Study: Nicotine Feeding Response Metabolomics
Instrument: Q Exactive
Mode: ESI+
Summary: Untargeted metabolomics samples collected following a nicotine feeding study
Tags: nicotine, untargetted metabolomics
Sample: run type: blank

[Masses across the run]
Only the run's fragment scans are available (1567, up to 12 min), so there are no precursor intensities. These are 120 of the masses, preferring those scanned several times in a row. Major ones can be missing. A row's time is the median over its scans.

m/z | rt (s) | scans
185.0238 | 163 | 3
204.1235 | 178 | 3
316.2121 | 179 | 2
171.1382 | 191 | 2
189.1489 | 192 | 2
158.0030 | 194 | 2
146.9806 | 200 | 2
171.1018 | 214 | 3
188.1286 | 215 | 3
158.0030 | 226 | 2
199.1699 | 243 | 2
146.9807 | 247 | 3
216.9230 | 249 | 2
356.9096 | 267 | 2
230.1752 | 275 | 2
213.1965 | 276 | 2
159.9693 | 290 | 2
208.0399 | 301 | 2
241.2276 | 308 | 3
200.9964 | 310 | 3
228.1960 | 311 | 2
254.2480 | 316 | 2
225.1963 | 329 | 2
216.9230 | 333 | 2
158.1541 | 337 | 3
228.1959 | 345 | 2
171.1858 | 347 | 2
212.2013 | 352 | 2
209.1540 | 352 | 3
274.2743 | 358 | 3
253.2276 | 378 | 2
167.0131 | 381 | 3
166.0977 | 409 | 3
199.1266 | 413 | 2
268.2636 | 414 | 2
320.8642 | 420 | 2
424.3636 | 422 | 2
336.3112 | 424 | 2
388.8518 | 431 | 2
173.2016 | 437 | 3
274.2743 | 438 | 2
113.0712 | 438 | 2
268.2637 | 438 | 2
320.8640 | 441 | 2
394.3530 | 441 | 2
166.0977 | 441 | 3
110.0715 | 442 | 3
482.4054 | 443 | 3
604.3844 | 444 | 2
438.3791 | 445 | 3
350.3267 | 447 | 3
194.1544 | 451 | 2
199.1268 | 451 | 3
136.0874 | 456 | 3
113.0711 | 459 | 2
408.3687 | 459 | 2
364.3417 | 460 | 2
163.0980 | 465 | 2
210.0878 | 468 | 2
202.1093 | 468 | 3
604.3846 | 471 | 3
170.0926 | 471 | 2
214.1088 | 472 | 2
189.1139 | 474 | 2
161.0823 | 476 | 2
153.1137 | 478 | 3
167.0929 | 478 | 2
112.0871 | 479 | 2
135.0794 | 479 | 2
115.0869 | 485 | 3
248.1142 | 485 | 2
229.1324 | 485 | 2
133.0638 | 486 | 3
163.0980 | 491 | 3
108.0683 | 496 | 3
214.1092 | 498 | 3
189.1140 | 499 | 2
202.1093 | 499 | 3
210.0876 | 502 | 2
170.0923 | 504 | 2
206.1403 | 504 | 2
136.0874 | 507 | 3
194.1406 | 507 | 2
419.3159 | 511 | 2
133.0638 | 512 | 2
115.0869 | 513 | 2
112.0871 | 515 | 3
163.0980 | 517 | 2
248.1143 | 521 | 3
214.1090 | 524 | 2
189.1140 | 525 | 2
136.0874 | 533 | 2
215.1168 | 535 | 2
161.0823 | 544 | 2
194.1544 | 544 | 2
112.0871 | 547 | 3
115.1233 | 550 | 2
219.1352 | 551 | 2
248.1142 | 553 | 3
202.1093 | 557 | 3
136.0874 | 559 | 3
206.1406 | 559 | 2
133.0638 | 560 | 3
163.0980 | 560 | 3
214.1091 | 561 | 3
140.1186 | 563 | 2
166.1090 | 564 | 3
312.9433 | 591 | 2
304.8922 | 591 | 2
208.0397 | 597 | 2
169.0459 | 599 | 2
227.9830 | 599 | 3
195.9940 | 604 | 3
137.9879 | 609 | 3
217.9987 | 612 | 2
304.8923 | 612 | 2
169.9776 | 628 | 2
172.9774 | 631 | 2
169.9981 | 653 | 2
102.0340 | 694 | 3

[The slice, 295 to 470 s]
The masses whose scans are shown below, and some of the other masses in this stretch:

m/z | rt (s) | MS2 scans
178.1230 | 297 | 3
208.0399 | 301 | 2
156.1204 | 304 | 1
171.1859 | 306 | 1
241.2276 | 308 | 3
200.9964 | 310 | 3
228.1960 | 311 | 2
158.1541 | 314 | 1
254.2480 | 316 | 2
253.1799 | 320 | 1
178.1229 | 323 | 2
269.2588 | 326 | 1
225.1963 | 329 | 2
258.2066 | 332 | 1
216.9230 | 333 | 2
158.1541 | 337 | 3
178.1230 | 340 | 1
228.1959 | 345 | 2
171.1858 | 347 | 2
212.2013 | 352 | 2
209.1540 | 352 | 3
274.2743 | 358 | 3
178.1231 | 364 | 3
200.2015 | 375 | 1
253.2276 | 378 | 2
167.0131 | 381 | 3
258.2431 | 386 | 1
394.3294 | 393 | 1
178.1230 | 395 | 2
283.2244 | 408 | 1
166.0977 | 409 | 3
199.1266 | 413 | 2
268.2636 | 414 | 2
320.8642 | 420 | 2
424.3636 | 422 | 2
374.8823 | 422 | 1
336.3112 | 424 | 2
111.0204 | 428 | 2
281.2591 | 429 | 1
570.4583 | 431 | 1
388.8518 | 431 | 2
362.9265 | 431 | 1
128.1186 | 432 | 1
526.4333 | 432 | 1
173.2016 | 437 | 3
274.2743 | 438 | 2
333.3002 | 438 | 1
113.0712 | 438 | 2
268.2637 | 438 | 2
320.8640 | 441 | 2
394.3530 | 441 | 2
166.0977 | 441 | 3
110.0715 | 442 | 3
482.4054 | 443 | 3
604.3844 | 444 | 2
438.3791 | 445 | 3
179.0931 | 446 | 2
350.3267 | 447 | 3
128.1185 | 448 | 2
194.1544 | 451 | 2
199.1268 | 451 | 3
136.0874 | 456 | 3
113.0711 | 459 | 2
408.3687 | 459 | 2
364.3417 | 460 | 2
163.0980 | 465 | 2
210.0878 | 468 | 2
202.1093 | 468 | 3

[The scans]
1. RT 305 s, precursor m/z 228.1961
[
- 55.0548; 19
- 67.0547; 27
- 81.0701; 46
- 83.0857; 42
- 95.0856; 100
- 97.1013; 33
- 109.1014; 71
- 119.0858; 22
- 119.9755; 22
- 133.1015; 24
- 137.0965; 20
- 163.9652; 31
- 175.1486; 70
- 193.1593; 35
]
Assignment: Composition C13H26NO2+; not identified further. Confidence 1.00.
Peak assignments:
- 193.1593: C13H21O+ (H2O + NH3 lost)
- 175.1486: C13H19+ (2 H2O + NH3 lost)
- 133.1015: C10H13+
- 119.0858: C9H11+
- 109.1014: C8H13+ (C5H13NO2 lost)
- 97.1013: C7H13+ (C6H13NO2 lost)
- 95.0856: C7H11+ (C6H15NO2 lost)
- 83.0857: C6H11+ (C7H15NO2 lost)
- 81.0701: C6H9+ (C7H17NO2 lost)
- 67.0547: C5H7+ (C8H19NO2 lost)
- 55.0548: C4H7+ (C9H19NO2 lost)

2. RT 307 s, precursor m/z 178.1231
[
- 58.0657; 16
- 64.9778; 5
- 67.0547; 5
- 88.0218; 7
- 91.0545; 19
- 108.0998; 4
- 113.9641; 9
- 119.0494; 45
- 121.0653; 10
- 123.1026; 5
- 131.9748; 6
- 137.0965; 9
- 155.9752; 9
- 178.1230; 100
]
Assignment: Composition C11H16NO+; not identified further. Confidence 1.00.
Possible structures for C11H16NO [M]+ (probability):
- trimethyl(phenacyl)azanium, C[N+](C)(C)CC(=O)c1ccccc1 (0.23)
- (3-formylphenyl)methyl-trimethylazanium, C[N+](C)(C)Cc1cccc(C=O)c1 (0.18)
- (2-formylphenyl)methyl-trimethylazanium, C[N+](C)(C)Cc1ccccc1C=O (0.17)
- (4-formylphenyl)methyl-trimethylazanium, C[N+](C)(C)Cc1ccc(C=O)cc1 (0.04)
- other (0.38)
Peak assignments:
- 178.1230: C11H16NO+ precursor
- 137.0965: C9H13O+ (C2H3N lost)
- 121.0653: C8H9O+ (C3H7N lost)
- 119.0494: C8H7O+ (C3H9N lost)
- 91.0545: C7H7+ (C4H9NO lost)
- 67.0547: C5H7+ (C6H9NO lost)
- 58.0657: C3H8N+ (C8H8O lost)

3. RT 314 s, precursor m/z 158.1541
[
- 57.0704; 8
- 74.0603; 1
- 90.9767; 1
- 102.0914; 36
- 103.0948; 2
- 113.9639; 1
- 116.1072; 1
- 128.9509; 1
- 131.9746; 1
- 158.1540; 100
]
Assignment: C9H20NO+; most likely C9H19NO as [M+H]+. No structure assigned. Confidence 0.98.
Peak assignments:
- 158.1540: C9H20NO+ precursor
- 102.0914: C5H12NO+ (C4H8 lost)
- 57.0704: C4H9+ (C5H11NO lost)

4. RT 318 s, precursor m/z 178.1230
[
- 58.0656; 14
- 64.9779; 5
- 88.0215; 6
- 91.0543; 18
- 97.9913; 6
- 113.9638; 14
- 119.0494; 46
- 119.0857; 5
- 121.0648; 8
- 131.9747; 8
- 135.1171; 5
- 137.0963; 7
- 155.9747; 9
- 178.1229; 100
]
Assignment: Composition C11H16NO+; not identified further. Confidence 1.00.
Peak assignments:
- 178.1229: C11H16NO+ precursor
- 137.0963: C9H13O+ (C2H3N lost)
- 135.1171: C10H15+ (HNCO lost)
- 121.0648: C8H9O+ (C3H7N lost)
- 119.0857: C9H11+ (C2H5NO lost)
- 119.0494: C8H7O+ (C3H9N lost)
- 91.0543: C7H7+ (C4H9NO lost)
- 58.0656: C3H8N+ (C8H8O lost)

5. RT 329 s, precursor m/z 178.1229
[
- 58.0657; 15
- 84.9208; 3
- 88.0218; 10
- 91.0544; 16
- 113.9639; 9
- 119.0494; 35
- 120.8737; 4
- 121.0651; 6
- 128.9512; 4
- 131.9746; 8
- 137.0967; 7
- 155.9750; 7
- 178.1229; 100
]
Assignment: Composition C11H16NO+; not identified further. Confidence 1.00.
Possible structures for C11H16NO [M]+ (probability):
- (3-formylphenyl)methyl-trimethylazanium, C[N+](C)(C)Cc1cccc(C=O)c1 (0.16)
- (2-formylphenyl)methyl-trimethylazanium, C[N+](C)(C)Cc1ccccc1C=O (0.16)
- trimethyl(phenacyl)azanium, C[N+](C)(C)CC(=O)c1ccccc1 (0.16)
- (4-formylphenyl)methyl-trimethylazanium, C[N+](C)(C)Cc1ccc(C=O)cc1 (0.04)
- other (0.48)
Peak assignments:
- 178.1229: C11H16NO+ precursor
- 137.0967: C9H13O+ (C2H3N lost)
- 121.0651: C8H9O+ (C3H7N lost)
- 119.0494: C8H7O+ (C3H9N lost)
- 91.0544: C7H7+ (C4H9NO lost)
- 58.0657: C3H8N+ (C8H8O lost)

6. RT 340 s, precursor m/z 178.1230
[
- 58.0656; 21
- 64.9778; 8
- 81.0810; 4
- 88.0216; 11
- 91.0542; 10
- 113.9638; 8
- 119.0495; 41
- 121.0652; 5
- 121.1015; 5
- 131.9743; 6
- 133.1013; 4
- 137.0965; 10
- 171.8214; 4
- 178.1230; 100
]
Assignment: Composition C11H16NO+; not identified further. Confidence 1.00.
Peak assignments:
- 178.1230: C11H16NO+ precursor
- 137.0965: C9H13O+ (C2H3N lost)
- 133.1013: C10H13+ (CH3NO lost)
- 121.1015: C9H13+ (C2H3NO lost)
- 121.0652: C8H9O+ (C3H7N lost)
- 119.0495: C8H7O+ (C3H9N lost)
- 91.0542: C7H7+ (C4H9NO lost)
- 58.0656: C3H8N+ (C8H8O lost)

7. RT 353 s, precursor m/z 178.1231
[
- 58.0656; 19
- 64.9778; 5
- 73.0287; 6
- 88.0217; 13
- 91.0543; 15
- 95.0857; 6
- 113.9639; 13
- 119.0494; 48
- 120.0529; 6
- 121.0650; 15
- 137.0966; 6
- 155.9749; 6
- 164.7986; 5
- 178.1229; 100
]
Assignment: Composition C11H16NO+; not identified further. Confidence 1.00.
Peak assignments:
- 178.1229: C11H16NO+ precursor
- 137.0966: C9H13O+ (C2H3N lost)
- 121.0650: C8H9O+ (C3H7N lost)
- 119.0494: C8H7O+ (C3H9N lost)
- 95.0857: C7H11+ (C4H5NO lost)
- 91.0543: C7H7+ (C4H9NO lost)
- 58.0656: C3H8N+ (C8H8O lost)

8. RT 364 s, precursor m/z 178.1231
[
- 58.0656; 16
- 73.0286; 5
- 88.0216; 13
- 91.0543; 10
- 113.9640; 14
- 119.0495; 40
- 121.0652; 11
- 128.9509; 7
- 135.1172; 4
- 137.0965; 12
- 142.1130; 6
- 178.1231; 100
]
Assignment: Composition C11H16NO+; not identified further. Confidence 1.00.
Possible structures for C11H16NO [M]+ (probability):
- trimethyl(phenacyl)azanium, C[N+](C)(C)CC(=O)c1ccccc1 (0.26)
- (2-formylphenyl)methyl-trimethylazanium, C[N+](C)(C)Cc1ccccc1C=O (0.20)
- (3-formylphenyl)methyl-trimethylazanium, C[N+](C)(C)Cc1cccc(C=O)c1 (0.13)
- [(E)-2-(4-hydroxyphenyl)ethenyl]-trimethylazanium, C[N+](C)(C)C=Cc1ccc(O)cc1 (0.12)
- (4-formylphenyl)methyl-trimethylazanium, C[N+](C)(C)Cc1ccc(C=O)cc1 (0.05)
- other (0.24)
Peak assignments:
- 178.1231: C11H16NO+ precursor
- 137.0965: C9H13O+ (C2H3N lost)
- 135.1172: C10H15+ (HNCO lost)
- 121.0652: C8H9O+ (C3H7N lost)
- 119.0495: C8H7O+ (C3H9N lost)
- 91.0543: C7H7+ (C4H9NO lost)
- 58.0656: C3H8N+ (C8H8O lost)

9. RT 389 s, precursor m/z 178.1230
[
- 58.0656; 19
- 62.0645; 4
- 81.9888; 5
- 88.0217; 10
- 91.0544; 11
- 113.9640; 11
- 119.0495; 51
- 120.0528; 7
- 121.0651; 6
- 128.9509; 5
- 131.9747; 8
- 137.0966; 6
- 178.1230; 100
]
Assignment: Composition C11H16NO+; not identified further. Confidence 1.00.
Possible structures for C11H16NO [M]+ (probability):
- (3-formylphenyl)methyl-trimethylazanium, C[N+](C)(C)Cc1cccc(C=O)c1 (0.34)
- (2-formylphenyl)methyl-trimethylazanium, C[N+](C)(C)Cc1ccccc1C=O (0.27)
- trimethyl(phenacyl)azanium, C[N+](C)(C)CC(=O)c1ccccc1 (0.16)
- (4-formylphenyl)methyl-trimethylazanium, C[N+](C)(C)Cc1ccc(C=O)cc1 (0.04)
- other (0.19)
Peak assignments:
- 178.1230: C11H16NO+ precursor
- 137.0966: C9H13O+ (C2H3N lost)
- 121.0651: C8H9O+ (C3H7N lost)
- 119.0495: C8H7O+ (C3H9N lost)
- 91.0544: C7H7+ (C4H9NO lost)
- 58.0656: C3H8N+ (C8H8O lost)

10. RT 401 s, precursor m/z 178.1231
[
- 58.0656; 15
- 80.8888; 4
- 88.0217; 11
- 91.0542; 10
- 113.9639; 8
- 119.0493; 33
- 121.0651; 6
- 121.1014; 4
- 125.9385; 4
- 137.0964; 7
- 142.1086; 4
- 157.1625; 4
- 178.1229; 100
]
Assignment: Composition C11H16NO+; not identified further. Confidence 1.00.
Possible structures for C11H16NO [M]+ (probability):
- (3-formylphenyl)methyl-trimethylazanium, C[N+](C)(C)Cc1cccc(C=O)c1 (0.33)
- (2-formylphenyl)methyl-trimethylazanium, C[N+](C)(C)Cc1ccccc1C=O (0.27)
- trimethyl(phenacyl)azanium, C[N+](C)(C)CC(=O)c1ccccc1 (0.16)
- (4-formylphenyl)methyl-trimethylazanium, C[N+](C)(C)Cc1ccc(C=O)cc1 (0.04)
- other (0.20)
Peak assignments:
- 178.1229: C11H16NO+ precursor
- 137.0964: C9H13O+ (C2H3N lost)
- 121.1014: C9H13+ (C2H3NO lost)
- 121.0651: C8H9O+ (C3H7N lost)
- 119.0493: C8H7O+ (C3H9N lost)
- 91.0542: C7H7+ (C4H9NO lost)
- 58.0656: C3H8N+ (C8H8O lost)

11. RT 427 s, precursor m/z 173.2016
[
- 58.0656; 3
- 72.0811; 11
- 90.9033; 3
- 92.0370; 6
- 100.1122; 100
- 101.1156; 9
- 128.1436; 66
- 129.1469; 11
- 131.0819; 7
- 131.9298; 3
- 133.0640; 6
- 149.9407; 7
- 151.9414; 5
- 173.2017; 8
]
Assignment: C10H25N2+; most likely C10H24N2 as [M+H]+. No structure assigned. Confidence 0.96.
Possible structures for C10H24N2 [M+H]+ (probability):
- 1-N,1-N,3-N-triethylbutane-1,3-diamine, CCNC(C)CCN(CC)CC (0.13)
- other (0.87)
Peak assignments:
- 173.2017: C10H25N2+ precursor
- 128.1436: C8H18N+ (C2H7N lost)
- 100.1122: C6H14N+ (C4H11N lost)
- 72.0811: C4H10N+ (C6H15N lost)

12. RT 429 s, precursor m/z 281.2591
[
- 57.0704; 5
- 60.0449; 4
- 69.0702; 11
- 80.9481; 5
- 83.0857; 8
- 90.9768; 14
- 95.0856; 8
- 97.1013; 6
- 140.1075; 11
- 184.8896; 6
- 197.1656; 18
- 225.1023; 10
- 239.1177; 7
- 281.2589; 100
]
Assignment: Composition C17H33N2O+; not identified further. This ion alone may not settle the call. Confidence 0.93.
Peak assignments:
- 281.2589: C17H33N2O+ precursor
- 197.1656: C11H21N2O+ (C6H12 lost)
- 140.1075: C8H14NO+ (C9H19N lost)
- 97.1013: C7H13+ (C10H20N2O lost)
- 95.0856: C7H11+ (C10H22N2O lost)
- 83.0857: C6H11+ (C11H22N2O lost)
- 69.0702: C5H9+
- 60.0449: C2H6NO+
- 57.0704: C4H9+

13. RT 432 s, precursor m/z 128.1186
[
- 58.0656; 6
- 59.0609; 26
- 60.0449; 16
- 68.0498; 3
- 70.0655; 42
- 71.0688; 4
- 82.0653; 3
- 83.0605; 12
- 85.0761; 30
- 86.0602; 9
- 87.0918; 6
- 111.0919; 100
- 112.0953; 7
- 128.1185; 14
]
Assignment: Composition C6H14N3+; not identified further. Confidence 1.00.
Possible structures for C6H13N3 [M+H]+ (probability):
- 2-(2-methyl-4,5-dihydroimidazol-1-yl)ethanamine, CC1=NCCN1CCN (0.10)
- other (0.90)
Peak assignments:
- 128.1185: C6H14N3+ precursor
- 111.0919: C6H11N2+ (NH3 lost)
- 87.0918: C4H11N2+ (C2H3N lost)
- 85.0761: C4H9N2+ (C2H5N lost)
- 83.0605: C4H7N2+ (C2H7N lost)
- 70.0655: C4H8N+ (C2H6N2 lost)
- 59.0609: C2H7N2+ (C4H7N lost)
- 58.0656: C3H8N+ (C3H6N2 lost)

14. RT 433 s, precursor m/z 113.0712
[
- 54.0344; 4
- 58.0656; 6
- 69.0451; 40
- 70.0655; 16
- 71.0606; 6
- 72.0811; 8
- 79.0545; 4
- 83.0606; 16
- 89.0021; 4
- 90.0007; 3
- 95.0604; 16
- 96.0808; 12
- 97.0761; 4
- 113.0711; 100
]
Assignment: Composition C5H9N2O+; not identified further. Confidence 1.00.
Peak assignments:
- 113.0711: C5H9N2O+ precursor
- 95.0604: C5H7N2+ (H2O lost)
- 83.0606: C4H7N2+ (CH2O lost)
- 71.0606: C3H7N2+ (C2H2O lost)
- 70.0655: C4H8N+ (HNCO lost)
- 69.0451: C3H5N2+ (C2H4O lost)
- 58.0656: C3H8N+ (C2HNO lost)
- 54.0344: C3H4N+ (C2H5NO lost)

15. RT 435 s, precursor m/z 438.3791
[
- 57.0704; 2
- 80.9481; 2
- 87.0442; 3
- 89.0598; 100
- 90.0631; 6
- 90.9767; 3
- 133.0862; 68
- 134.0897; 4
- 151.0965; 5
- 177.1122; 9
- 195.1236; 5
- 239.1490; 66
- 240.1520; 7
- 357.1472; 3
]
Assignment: C23H52NO6+; most likely C23H48O6 as [M+NH4]+. No structure assigned. Confidence 0.90.
Possible structures for C23H48O6 [M+NH4]+ (probability):
- 2-[2-[2-[2-(2-tridecoxyethoxy)ethoxy]ethoxy]ethoxy]ethanol, CCCCCCCCCCCCCOCCOCCOCCOCCOCCO (0.13)
- CCCCCCCCCCCC(C)OCCOCCOCCOCCOCCO (in silico) (0.08)
- CCCCCCCC(CCCCC)OCCOCCOCCOCCOCCO (0.03)
- other (0.76)
Peak assignments:
- 239.1490: C10H23O6+ (C13H29N lost)
- 195.1236: C8H19O5+
- 151.0965: C6H15O4+

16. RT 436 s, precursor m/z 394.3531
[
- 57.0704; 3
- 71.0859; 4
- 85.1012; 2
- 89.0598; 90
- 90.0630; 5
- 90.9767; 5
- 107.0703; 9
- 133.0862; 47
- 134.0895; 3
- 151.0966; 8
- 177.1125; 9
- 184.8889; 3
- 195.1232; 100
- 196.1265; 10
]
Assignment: C21H48NO5+; most likely C21H44O5 as [M+NH4]+. No structure assigned. Confidence 0.98.
Possible structures for C21H44O5 [M+NH4]+ (probability):
- 2-[2-[2-(2-tridecoxyethoxy)ethoxy]ethoxy]ethanol, CCCCCCCCCCCCCOCCOCCOCCOCCO (0.13)
- 2-[2-[2-(2-tridecan-7-yloxyethoxy)ethoxy]ethoxy]ethanol, CCCCCCC(CCCCCC)OCCOCCOCCOCCO (0.06)
- CCCCCCCCCCCC(C)OCCOCCOCCOCCO (in silico) (0.04)
- other (0.77)
Peak assignments:
- 195.1232: C8H19O5+ (C13H29N lost)
- 151.0966: C6H15O4+
- 107.0703: C4H11O3+

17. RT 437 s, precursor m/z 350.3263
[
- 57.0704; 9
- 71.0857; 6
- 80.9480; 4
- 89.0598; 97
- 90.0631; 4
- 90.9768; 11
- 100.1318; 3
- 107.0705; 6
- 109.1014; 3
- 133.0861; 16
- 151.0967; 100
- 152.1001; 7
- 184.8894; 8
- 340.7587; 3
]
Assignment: C19H44NO4+; most likely C19H40O4 as [M+NH4]+. No structure assigned. Confidence 0.94.
Possible structures for C19H40O4 [M+NH4]+ (probability):
- 2-[2-(2-tridecoxyethoxy)ethoxy]ethanol, CCCCCCCCCCCCCOCCOCCOCCO (0.50)
- 2-[2-(2-tridecan-2-yloxyethoxy)ethoxy]ethanol, CCCCCCCCCCCC(C)OCCOCCOCCO (0.09)
- other (0.41)
Peak assignments:
- 151.0967: C6H15O4+ (C13H29N lost)
- 107.0705: C4H11O3+
- 71.0857: C5H11+
- 57.0704: C4H9+

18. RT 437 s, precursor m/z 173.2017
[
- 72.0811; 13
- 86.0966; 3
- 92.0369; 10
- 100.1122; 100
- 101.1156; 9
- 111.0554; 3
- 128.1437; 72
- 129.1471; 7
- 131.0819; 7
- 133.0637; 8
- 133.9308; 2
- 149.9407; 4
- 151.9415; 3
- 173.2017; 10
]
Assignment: C10H25N2+; most likely C10H24N2 as [M+H]+. No structure assigned. Confidence 0.96.
Possible structures for C10H24N2 [M+H]+ (probability):
- 1-N,1-N,3-N-triethylbutane-1,3-diamine, CCNC(C)CCN(CC)CC (0.13)
- other (0.87)
Peak assignments:
- 173.2017: C10H25N2+ precursor
- 128.1437: C8H18N+ (C2H7N lost)
- 100.1122: C6H14N+ (C4H11N lost)
- 72.0811: C4H10N+ (C6H15N lost)

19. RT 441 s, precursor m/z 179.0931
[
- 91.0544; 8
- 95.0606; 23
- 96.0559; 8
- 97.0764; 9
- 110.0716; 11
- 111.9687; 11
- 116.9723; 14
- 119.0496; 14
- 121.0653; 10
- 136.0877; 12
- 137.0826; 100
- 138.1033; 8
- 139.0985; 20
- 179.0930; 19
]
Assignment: Best ion formula, uncertain: C8H11N4O+. Confidence 0.89.
Peak assignments:
- 179.0930: C8H11N4O+ precursor
- 137.0826: C6H9N4+ (C2H2O lost)
- 136.0877: C7H10N3+ (HNCO lost)
- 110.0716: C5H8N3+ (C3H3NO lost)
- 97.0764: C5H9N2+ (C3H2N2O lost)
- 96.0559: C4H6N3+ (C4H5NO lost)
- 95.0606: C5H7N2+ (C3H4N2O lost)

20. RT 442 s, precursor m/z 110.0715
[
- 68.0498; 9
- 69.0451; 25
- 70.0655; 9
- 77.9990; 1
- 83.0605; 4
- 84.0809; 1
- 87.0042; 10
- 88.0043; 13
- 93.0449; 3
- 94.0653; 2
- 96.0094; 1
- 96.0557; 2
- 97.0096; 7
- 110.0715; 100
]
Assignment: Composition C5H8N3+; not identified further. Confidence 1.00.
Peak assignments:
- 110.0715: C5H8N3+ precursor
- 96.0557: C4H6N3+ (CH2 lost)
- 93.0449: C5H5N2+ (NH3 lost)
- 83.0605: C4H7N2+ (HCN lost)
- 70.0655: C4H8N+ (CN2 lost)
- 69.0451: C3H5N2+ (C2H3N lost)
- 68.0498: C4H6N+ (CH2N2 lost)

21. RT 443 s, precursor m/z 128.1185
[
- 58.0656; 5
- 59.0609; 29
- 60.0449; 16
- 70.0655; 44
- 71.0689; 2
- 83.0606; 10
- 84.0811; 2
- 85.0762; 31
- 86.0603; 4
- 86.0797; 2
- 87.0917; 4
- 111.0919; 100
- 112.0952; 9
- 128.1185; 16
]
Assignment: Composition C6H14N3+; not identified further. Confidence 1.00.
Possible structures for C6H13N3 [M+H]+ (probability):
- 2-(2-methyl-4,5-dihydroimidazol-1-yl)ethanamine, CC1=NCCN1CCN (0.10)
- other (0.90)
Peak assignments:
- 128.1185: C6H14N3+ precursor
- 111.0919: C6H11N2+ (NH3 lost)
- 85.0762: C4H9N2+ (C2H5N lost)
- 83.0606: C4H7N2+ (C2H7N lost)
- 70.0655: C4H8N+ (C2H6N2 lost)
- 59.0609: C2H7N2+ (C4H7N lost)
- 58.0656: C3H8N+ (C3H6N2 lost)

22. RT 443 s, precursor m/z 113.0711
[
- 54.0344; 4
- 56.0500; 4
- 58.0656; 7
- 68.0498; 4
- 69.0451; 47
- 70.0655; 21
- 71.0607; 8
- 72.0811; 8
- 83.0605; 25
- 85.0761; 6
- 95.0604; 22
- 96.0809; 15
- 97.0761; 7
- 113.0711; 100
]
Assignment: C5H9N2O+; most likely C5H8N2O as [M+H]+. No structure assigned. Confidence 0.83.
Possible structures for C5H8N2O [M+H]+ (probability):
- OCCn1ccnc1 (0.19)
- other (0.81)
Peak assignments:
- 113.0711: C5H9N2O+ precursor
- 95.0604: C5H7N2+ (H2O lost)
- 85.0761: C4H9N2+ (CO lost)
- 83.0605: C4H7N2+ (CH2O lost)
- 71.0607: C3H7N2+ (C2H2O lost)
- 70.0655: C4H8N+ (HNCO lost)
- 69.0451: C3H5N2+ (C2H4O lost)
- 68.0498: C4H6N+ (CH3NO lost)
- 58.0656: C3H8N+ (C2HNO lost)
- 56.0500: C3H6N+ (C2H3NO lost)
- 54.0344: C3H4N+ (C2H5NO lost)

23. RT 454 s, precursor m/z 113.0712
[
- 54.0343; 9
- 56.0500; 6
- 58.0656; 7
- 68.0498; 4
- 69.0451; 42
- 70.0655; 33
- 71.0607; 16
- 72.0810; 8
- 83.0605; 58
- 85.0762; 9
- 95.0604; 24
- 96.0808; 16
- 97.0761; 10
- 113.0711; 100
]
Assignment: C5H9N2O+; most likely C5H8N2O as [M+H]+. No structure assigned. Confidence 0.75.
Peak assignments:
- 113.0711: C5H9N2O+ precursor
- 95.0604: C5H7N2+ (H2O lost)
- 85.0762: C4H9N2+ (CO lost)
- 83.0605: C4H7N2+ (CH2O lost)
- 71.0607: C3H7N2+ (C2H2O lost)
- 70.0655: C4H8N+ (HNCO lost)
- 69.0451: C3H5N2+ (C2H4O lost)
- 68.0498: C4H6N+ (CH3NO lost)
- 58.0656: C3H8N+ (C2HNO lost)
- 56.0500: C3H6N+ (C2H3NO lost)
- 54.0343: C3H4N+ (C2H5NO lost)

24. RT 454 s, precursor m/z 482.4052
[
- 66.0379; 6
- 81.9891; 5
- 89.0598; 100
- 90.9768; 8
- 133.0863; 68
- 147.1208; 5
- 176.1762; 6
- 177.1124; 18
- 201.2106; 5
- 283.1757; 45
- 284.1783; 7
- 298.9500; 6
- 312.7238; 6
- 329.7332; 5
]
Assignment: C25H56NO7+; most likely C25H52O7 as [M+NH4]+. No structure assigned. Confidence 0.91.
Possible structures for C25H52O7 [M+NH4]+ (probability):
- CCCCCCCCCCCCCOCCOCCOCCOCCOCCOCCO (0.28)
- CCCCCCCCCCCC(C)OCCOCCOCCOCCOCCOCCO (in silico) (0.06)
- other (0.66)
Peak assignments:
- 283.1757: C12H27O7+ (C13H29N lost)

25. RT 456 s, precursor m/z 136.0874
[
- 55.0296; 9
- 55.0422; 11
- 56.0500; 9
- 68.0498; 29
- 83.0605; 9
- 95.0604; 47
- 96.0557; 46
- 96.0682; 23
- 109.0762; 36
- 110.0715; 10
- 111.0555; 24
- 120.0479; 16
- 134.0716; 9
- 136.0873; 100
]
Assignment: Composition C7H10N3+; not identified further. Confidence 0.94.
Peak assignments:
- 136.0873: C7H10N3+ precursor
- 110.0715: C5H8N3+ (C2H2 lost)
- 109.0762: C6H9N2+ (HCN lost)
- 96.0557: C4H6N3+ (C3H4 lost)
- 95.0604: C5H7N2+ (C2H3N lost)
- 83.0605: C4H7N2+ (C3H3N lost)
- 68.0498: C4H6N+ (C3H4N2 lost)
- 56.0500: C3H6N+ (C4H4N2 lost)
- 55.0296: C2H3N2+ (C5H7N lost)

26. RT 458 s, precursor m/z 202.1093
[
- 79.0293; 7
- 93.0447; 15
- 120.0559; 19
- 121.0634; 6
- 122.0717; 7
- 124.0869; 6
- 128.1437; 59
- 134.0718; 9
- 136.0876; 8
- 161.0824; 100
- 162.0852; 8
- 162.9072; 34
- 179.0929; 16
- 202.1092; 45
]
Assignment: Composition C10H12N5+; not identified further. Confidence 0.98.
Peak assignments:
- 202.1092: C10H12N5+ precursor
- 161.0824: C8H9N4+ (C2H3N lost)
- 136.0876: C7H10N3+ (C3H2N2 lost)
- 134.0718: C7H8N3+ (C3H4N2 lost)
- 124.0869: C6H10N3+ (C4H2N2 lost)
- 122.0717: C6H8N3+ (C4H4N2 lost)
- 120.0559: C6H6N3+ (C4H6N2 lost)
- 93.0447: C5H5N2+ (C5H7N3 lost)
- 79.0293: C4H3N2+ (C6H9N3 lost)

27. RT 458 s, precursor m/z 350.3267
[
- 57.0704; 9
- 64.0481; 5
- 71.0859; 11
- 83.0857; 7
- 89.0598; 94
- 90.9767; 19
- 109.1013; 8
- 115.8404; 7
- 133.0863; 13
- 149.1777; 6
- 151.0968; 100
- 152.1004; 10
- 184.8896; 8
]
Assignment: C19H44NO4+; most likely C19H40O4 as [M+NH4]+. No structure assigned. Confidence 0.93.
Possible structures for C19H40O4 [M+NH4]+ (probability):
- 2-[2-(2-tridecoxyethoxy)ethoxy]ethanol, CCCCCCCCCCCCCOCCOCCOCCO (0.50)
- 2-[2-(2-tridecan-2-yloxyethoxy)ethoxy]ethanol, CCCCCCCCCCCC(C)OCCOCCOCCO (0.09)
- other (0.41)
Peak assignments:
- 151.0968: C6H15O4+ (C13H29N lost)
- 109.1013: C8H13+
- 83.0857: C6H11+
- 71.0859: C5H11+
- 57.0704: C4H9+

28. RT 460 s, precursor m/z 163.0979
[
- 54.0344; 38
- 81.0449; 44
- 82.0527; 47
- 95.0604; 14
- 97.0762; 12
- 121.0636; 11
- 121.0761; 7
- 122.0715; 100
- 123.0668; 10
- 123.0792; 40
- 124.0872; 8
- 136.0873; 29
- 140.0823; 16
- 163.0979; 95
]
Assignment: Composition C8H11N4+; not identified further. Confidence 1.00.
Peak assignments:
- 163.0979: C8H11N4+ precursor
- 136.0873: C7H10N3+ (HCN lost)
- 124.0872: C6H10N3+ (C2HN lost)
- 123.0792: C6H9N3+•
- 123.0668: C5H7N4+ (C3H4 lost)
- 122.0715: C6H8N3+ (C2H3N lost)
- 121.0761: C7H9N2+ (CH2N2 lost)
- 121.0636: C6H7N3+•
- 97.0762: C5H9N2+ (C3H2N2 lost)
- 95.0604: C5H7N2+ (C3H4N2 lost)
- 81.0449: C4H5N2+ (C4H6N2 lost)
- 54.0344: C3H4N+ (C5H7N3 lost)

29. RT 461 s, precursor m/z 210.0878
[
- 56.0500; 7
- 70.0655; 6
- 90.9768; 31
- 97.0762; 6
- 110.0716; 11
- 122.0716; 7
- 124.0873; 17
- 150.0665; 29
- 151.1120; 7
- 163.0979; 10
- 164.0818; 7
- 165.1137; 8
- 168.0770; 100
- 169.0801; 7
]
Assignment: Composition C9H12N3O3+; not identified further. Confidence 0.99.
Peak assignments:
- 168.0770: C7H10N3O2+ (C2H2O lost)
- 164.0818: C8H10N3O+ (CH2O2 lost)
- 150.0665: C7H8N3O+ (C2H4O2 lost)
- 124.0873: C6H10N3+ (C3H2O3 lost)
- 122.0716: C6H8N3+ (C3H4O3 lost)
- 110.0716: C5H8N3+ (C4H4O3 lost)
- 97.0762: C5H9N2+ (C4H3NO3 lost)
- 70.0655: C4H8N+ (C5H4N2O3 lost)
- 56.0500: C3H6N+ (C6H6N2O3 lost)

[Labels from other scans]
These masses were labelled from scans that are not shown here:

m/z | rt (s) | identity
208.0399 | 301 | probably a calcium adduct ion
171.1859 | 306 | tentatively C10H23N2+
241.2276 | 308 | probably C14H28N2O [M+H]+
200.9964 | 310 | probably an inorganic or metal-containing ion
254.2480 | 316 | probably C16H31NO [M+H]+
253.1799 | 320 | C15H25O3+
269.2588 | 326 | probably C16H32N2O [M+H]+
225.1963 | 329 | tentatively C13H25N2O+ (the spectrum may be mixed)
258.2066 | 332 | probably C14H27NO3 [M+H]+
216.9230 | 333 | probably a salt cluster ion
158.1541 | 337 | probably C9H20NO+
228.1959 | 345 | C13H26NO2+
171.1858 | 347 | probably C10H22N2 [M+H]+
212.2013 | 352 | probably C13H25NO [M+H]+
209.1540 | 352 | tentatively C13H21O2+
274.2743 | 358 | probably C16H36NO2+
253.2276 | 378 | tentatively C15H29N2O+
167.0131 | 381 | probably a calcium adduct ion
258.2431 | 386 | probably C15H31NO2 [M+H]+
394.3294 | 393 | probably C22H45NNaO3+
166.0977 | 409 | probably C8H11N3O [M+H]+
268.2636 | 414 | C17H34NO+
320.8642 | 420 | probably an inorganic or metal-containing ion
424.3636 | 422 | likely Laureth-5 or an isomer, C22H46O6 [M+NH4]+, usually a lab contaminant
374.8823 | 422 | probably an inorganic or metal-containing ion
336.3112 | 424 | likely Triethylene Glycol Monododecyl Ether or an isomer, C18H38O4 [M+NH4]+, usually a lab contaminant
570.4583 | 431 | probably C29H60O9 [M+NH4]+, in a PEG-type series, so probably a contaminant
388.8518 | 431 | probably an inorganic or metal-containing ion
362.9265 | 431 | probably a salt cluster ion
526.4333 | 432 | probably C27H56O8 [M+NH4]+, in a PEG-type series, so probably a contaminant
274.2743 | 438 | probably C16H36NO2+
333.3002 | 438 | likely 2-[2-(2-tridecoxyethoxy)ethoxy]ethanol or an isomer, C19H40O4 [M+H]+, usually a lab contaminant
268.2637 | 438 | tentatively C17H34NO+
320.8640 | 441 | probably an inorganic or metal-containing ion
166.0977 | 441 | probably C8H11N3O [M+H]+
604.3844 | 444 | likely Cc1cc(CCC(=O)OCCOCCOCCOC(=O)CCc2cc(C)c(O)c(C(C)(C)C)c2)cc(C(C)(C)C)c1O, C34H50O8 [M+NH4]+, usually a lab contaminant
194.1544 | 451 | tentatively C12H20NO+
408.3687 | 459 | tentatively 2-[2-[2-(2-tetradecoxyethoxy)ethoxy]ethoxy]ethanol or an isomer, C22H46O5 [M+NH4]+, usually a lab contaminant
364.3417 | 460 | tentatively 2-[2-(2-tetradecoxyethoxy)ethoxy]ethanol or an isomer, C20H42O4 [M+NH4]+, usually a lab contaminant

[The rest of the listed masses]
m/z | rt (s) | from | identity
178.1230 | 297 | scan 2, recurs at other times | C11H16NO+ (perhaps background, or a peak's tail)
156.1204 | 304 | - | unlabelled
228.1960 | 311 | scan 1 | C13H26NO2+
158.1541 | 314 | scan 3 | probably C9H19NO [M+H]+
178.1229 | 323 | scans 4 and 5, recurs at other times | C11H16NO+ (perhaps background, or a peak's tail)
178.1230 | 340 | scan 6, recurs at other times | C11H16NO+ (perhaps background, or a peak's tail)
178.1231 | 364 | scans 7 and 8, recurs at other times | C11H16NO+ (perhaps background, or a peak's tail)
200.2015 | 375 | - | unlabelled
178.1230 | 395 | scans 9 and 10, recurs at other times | C11H16NO+ (perhaps background, or a peak's tail)
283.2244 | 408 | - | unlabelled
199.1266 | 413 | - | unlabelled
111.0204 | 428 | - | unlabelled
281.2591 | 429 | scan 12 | probably C17H33N2O+
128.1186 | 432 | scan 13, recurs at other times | C6H14N3+ (perhaps background, or a peak's tail)
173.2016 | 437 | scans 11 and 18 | probably C10H24N2 [M+H]+
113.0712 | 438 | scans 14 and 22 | probably C5H8N2O [M+H]+
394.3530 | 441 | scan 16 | probably C21H44O5 [M+NH4]+, in a PEG-type series, so probably a contaminant
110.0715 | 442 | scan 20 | C5H8N3+
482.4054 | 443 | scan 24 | probably C25H52O7 [M+NH4]+, in a PEG-type series, so probably a contaminant
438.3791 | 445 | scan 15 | probably C23H48O6 [M+NH4]+, in a PEG-type series, so probably a contaminant
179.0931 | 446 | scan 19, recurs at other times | tentatively C8H11N4O+ (perhaps background, or a peak's tail)
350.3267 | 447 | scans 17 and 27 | probably C19H40O4 [M+NH4]+, in a PEG-type series, so probably a contaminant
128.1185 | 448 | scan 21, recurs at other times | C6H14N3+ (perhaps background, or a peak's tail)
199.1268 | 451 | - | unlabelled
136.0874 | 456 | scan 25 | C7H10N3+
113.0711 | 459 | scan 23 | probably C5H8N2O [M+H]+
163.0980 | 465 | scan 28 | C8H11N4+
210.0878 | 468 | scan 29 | C9H12N3O3+
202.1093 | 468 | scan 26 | C10H12N5+